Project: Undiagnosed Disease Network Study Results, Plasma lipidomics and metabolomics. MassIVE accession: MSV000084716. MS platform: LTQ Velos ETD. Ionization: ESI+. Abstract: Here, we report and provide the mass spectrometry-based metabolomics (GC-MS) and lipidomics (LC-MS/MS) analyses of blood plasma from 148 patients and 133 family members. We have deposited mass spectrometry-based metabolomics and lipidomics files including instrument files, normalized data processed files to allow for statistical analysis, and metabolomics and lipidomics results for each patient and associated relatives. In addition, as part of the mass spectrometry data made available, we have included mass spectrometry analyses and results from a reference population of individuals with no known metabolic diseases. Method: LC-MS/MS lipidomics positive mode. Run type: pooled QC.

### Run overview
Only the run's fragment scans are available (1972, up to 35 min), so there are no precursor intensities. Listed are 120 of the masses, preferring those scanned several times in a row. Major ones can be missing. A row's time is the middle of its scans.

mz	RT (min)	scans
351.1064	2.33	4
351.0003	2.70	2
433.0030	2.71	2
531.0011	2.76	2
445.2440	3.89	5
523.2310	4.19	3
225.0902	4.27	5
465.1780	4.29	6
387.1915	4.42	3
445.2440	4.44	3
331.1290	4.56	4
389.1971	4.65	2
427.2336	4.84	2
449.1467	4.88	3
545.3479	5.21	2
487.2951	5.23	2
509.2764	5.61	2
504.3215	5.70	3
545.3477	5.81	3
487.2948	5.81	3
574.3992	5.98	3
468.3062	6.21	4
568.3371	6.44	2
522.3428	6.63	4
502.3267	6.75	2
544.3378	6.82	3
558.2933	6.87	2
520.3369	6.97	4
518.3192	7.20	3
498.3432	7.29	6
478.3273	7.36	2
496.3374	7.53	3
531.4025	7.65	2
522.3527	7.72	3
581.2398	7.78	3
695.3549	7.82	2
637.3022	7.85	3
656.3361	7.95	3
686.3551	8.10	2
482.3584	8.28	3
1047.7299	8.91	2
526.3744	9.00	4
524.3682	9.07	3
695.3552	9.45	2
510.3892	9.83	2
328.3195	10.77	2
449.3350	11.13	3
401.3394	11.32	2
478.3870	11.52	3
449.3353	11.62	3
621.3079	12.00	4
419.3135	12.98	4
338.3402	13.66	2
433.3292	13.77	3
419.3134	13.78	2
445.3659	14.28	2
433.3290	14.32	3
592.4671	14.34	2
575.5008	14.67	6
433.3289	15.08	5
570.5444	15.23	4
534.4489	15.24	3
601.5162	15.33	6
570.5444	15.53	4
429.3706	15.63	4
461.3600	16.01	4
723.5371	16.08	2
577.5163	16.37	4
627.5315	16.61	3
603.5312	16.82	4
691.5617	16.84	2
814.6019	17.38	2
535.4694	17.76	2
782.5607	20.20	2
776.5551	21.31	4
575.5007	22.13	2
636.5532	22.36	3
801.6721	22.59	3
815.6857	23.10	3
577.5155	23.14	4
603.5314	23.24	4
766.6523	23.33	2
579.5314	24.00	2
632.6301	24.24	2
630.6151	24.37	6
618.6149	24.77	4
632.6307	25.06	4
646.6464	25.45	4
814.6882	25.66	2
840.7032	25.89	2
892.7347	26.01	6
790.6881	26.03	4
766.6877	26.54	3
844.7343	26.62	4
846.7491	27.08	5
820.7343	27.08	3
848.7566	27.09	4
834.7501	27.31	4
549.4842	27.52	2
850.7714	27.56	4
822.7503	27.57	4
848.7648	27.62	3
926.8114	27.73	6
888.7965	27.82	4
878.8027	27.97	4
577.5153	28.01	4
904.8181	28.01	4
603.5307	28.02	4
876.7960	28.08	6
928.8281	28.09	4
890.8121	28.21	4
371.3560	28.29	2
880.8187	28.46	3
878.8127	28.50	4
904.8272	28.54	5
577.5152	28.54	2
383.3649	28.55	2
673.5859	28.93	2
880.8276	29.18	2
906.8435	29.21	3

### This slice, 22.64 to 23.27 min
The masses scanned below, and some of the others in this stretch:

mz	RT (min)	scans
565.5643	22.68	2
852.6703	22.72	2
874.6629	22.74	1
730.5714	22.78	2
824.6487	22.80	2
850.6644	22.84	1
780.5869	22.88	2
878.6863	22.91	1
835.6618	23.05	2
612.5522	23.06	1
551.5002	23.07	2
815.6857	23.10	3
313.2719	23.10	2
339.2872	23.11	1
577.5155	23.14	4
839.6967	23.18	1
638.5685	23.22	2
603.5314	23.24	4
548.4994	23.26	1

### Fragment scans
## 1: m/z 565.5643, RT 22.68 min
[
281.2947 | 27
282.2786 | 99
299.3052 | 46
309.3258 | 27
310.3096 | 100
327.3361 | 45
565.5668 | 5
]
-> [M+H]+ of C36H72N2O2; probably N-[2-(hexadecanoylamino)ethyl]octadecanamide, CCCCCCCCCCCCCCCCCC(=O)NCCNC(=O)CCCCCCCCCCCCCCC or a near isomer. Likely class: Fatty Acyls.
Assigned peaks: 281.2947: C18H37N2+; 282.2786: C18H36NO+; 299.3052: C18H39N2O+; 309.3258: C20H41N2+; 310.3096: C20H40NO+; 327.3361: C20H43N2O+; 565.5668: C36H73N2O2+ precursor

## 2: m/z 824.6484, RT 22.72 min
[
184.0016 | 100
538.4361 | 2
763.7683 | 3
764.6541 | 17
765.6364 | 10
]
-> Likely formula C48H90NO7P ([M+H]+, ion C48H91NO7P+). Likely class: Glycerophospholipids. A better scan would help confirm this.

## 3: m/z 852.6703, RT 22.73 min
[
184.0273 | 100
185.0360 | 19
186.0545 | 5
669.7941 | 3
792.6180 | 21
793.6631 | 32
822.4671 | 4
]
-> Tentative composition C50H93NO7P+. The selected precursor is its M+2 isotope peak.

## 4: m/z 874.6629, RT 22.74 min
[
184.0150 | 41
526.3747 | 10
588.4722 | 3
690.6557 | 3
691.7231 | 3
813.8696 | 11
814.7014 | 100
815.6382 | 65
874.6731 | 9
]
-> Tentative composition C52H93NO7P+. A better scan would help confirm this. Some main peaks are unassigned, so the spectrum may be mixed.

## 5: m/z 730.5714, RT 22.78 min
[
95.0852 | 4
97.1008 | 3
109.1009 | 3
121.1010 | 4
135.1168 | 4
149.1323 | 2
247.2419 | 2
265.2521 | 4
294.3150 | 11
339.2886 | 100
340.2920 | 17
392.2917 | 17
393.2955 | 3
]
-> Composition C41H81NO7P+; not identified further. Likely class: Glycerophospholipids.
Assigned peaks: 135.1168: C10H15+; 294.3150: C20H40N+; 339.2886: C21H39O3+; 392.2917: C20H43NO4P+

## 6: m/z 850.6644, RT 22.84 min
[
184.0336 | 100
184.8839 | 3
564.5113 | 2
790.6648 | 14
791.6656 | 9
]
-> Tentative composition C50H93NO7P+. A better scan would help confirm this. Some main peaks are unassigned, so the spectrum may be mixed.

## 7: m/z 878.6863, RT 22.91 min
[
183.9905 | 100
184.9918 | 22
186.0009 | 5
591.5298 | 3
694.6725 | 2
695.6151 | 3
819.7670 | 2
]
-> Tentative composition C52H95NO7P+. The selected precursor is its M+2 isotope peak.

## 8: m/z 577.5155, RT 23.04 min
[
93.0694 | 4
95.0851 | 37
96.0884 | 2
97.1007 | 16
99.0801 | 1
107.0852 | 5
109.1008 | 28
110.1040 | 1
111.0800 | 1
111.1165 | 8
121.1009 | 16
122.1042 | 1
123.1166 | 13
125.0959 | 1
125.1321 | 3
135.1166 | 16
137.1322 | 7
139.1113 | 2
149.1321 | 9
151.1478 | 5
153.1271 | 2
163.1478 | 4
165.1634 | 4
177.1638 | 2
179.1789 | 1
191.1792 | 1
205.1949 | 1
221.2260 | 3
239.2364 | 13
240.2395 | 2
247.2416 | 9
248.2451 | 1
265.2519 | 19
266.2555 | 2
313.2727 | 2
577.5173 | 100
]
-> Composition C37H69O4+; not identified further. Likely class: Glycerolipids.
Assigned peaks: 93.0694: C7H9+; 95.0851: C7H11+; 97.1007: C7H13+; 107.0852: C8H11+; 109.1008: C8H13+; 111.1165: C8H15+; 121.1009: C9H13+; 123.1166: C9H15+; 125.1321: C9H17+; 135.1166: C10H15+; 137.1322: C10H17+; 139.1113: C9H15O+; 149.1321: C11H17+; 151.1478: C11H19+; 153.1271: C10H17O+; 163.1478: C12H19+; 165.1634: C12H21+; 177.1638: C13H21+; 221.2260: C16H29+; 239.2364: C16H31O+; 247.2416: C18H31+; 265.2519: C18H33O+; 313.2727: C19H37O3+; 577.5173: C37H69O4+ precursor

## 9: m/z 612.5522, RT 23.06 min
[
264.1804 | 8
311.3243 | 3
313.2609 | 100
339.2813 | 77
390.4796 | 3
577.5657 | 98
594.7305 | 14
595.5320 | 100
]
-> Tentative composition C37H74NO5+.

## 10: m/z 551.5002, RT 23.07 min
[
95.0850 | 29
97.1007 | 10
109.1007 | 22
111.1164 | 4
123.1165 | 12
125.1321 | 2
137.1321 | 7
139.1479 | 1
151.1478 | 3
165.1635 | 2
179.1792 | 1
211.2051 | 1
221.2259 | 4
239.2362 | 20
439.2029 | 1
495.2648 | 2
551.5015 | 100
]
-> Composition C35H67O4+; not identified further. Likely class: Glycerolipids.
Assigned peaks: 95.0850: C7H11+; 97.1007: C7H13+; 109.1007: C8H13+; 111.1164: C8H15+; 123.1165: C9H15+; 125.1321: C9H17+; 137.1321: C10H17+; 151.1478: C11H19+; 165.1635: C12H21+; 211.2051: C14H27O+; 221.2259: C16H29+; 239.2362: C16H31O+; 551.5015: C35H67O4+ precursor

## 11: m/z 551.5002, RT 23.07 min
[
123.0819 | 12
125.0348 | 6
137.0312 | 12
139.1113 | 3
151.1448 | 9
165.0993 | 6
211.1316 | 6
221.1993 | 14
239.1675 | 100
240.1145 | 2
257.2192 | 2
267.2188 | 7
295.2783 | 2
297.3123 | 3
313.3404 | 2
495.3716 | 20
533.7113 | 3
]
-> Composition C35H67O4+; not identified further. A better scan would help confirm this.

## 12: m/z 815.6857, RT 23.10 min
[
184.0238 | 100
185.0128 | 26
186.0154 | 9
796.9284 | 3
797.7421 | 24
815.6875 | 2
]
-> Tentative composition C47H94N2O6P+. The selected precursor is its M+2 isotope peak.

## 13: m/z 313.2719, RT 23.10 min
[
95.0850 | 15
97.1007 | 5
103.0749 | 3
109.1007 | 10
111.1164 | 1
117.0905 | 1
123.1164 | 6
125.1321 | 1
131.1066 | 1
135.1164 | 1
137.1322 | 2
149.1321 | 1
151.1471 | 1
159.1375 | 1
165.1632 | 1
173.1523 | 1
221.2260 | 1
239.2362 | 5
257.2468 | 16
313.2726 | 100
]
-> Composition C19H37O3+; not identified further. Likely class: Glycerolipids.
Assigned peaks: 95.0850: C7H11+; 97.1007: C7H13+; 103.0749: C5H11O2+; 109.1007: C8H13+; 111.1164: C8H15+; 117.0905: C6H13O2+ (loss of C13H24O); 123.1164: C9H15+ (loss of C10H22O3); 125.1321: C9H17+ (loss of C10H20O3); 137.1322: C10H17+ (loss of C9H20O3); 149.1321: C11H17+; 151.1471: C11H19+ (loss of C8H18O3); 159.1375: C9H19O2+ (loss of C10H18O); 165.1632: C12H21+ (loss of C7H16O3); 221.2260: C16H29+ (loss of C3H8O3); 239.2362: C16H31O+ (loss of C3H6O2); 257.2468: C16H33O2+ (loss of C3H4O); 313.2726: C19H37O3+ precursor

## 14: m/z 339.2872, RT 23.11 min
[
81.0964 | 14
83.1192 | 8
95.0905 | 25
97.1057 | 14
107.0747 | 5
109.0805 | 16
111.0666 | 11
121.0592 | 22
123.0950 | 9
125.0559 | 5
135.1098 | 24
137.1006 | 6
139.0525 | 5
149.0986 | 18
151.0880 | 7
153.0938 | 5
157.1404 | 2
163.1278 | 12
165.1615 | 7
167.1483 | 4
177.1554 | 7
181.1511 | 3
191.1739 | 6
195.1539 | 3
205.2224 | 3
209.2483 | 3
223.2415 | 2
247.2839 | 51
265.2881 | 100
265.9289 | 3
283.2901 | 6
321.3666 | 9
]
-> Tentative composition C21H39O3+. Some main peaks are unassigned, so the spectrum may be mixed.

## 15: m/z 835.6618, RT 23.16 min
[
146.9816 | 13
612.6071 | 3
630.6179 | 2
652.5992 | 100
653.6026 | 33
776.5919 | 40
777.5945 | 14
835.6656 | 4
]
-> Likely formula C47H93N2O6P ([M+Na]+, ion C47H93N2NaO6P+). Likely class: Sphingolipids.
Assigned peaks: 146.9816: C2H5NaO4P+; 776.5919: C44H84NNaO6P+ (loss of C3H9N); 835.6656: C47H93N2NaO6P+ precursor

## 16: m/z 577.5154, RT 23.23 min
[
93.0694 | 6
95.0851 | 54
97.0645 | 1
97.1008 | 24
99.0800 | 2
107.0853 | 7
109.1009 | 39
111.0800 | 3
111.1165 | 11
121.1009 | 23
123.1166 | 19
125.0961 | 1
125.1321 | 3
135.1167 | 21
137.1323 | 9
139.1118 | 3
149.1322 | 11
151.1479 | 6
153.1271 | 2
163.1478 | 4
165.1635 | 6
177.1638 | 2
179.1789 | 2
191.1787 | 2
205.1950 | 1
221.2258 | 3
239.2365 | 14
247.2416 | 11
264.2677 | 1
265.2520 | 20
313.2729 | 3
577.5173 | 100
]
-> Composition C37H69O4+; not identified further. Likely class: Glycerolipids.
Assigned peaks: 93.0694: C7H9+; 95.0851: C7H11+; 97.1008: C7H13+; 107.0853: C8H11+; 109.1009: C8H13+; 111.0800: C7H11O+; 111.1165: C8H15+; 121.1009: C9H13+; 123.1166: C9H15+; 125.1321: C9H17+; 135.1167: C10H15+; 137.1323: C10H17+; 139.1118: C9H15O+; 149.1322: C11H17+; 151.1479: C11H19+; 163.1478: C12H19+; 165.1635: C12H21+; 221.2258: C16H29+; 239.2365: C16H31O+; 247.2416: C18H31+; 265.2520: C18H33O+; 313.2729: C19H37O3+; 577.5173: C37H69O4+ precursor

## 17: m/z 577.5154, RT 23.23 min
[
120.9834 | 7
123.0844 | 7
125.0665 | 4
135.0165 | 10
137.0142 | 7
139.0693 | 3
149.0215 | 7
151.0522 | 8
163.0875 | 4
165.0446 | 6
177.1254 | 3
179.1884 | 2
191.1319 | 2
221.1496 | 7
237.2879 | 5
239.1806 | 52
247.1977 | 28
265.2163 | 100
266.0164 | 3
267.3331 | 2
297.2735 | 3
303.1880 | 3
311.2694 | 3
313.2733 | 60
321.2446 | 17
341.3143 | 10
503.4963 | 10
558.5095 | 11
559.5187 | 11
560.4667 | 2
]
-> Tentative composition C37H69O4+.
Assigned peaks: 265.2163: C17H29O2+; 313.2733: C19H37O3+

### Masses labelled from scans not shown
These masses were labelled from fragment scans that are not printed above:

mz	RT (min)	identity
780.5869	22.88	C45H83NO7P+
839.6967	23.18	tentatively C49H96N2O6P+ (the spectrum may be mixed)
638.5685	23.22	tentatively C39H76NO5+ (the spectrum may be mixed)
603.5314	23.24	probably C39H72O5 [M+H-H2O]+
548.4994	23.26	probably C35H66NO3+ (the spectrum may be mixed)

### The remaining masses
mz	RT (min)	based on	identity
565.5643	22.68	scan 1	likely N-[2-(hexadecanoylamino)ethyl]octadecanamide or an isomer, C36H72N2O2 [M+H]+, usually a lab contaminant
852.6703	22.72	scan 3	perhaps an isotope peak of C50H93NO7P+
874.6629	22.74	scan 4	tentatively C52H93NO7P+ (the spectrum may be mixed)
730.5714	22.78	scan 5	C41H81NO7P+
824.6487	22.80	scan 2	probably C48H90NO7P [M+H]+
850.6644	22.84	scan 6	tentatively C50H93NO7P+ (the spectrum may be mixed)
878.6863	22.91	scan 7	perhaps an isotope peak of C52H95NO7P+
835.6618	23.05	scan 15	probably C47H93N2O6P [M+Na]+
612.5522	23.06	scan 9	tentatively C37H74NO5+
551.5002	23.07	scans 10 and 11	C35H67O4+
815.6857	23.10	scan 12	perhaps an isotope peak of C47H94N2O6P+
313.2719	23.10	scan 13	C19H37O3+
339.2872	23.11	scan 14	tentatively C21H39O3+ (the spectrum may be mixed)
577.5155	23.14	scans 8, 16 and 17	C37H69O4+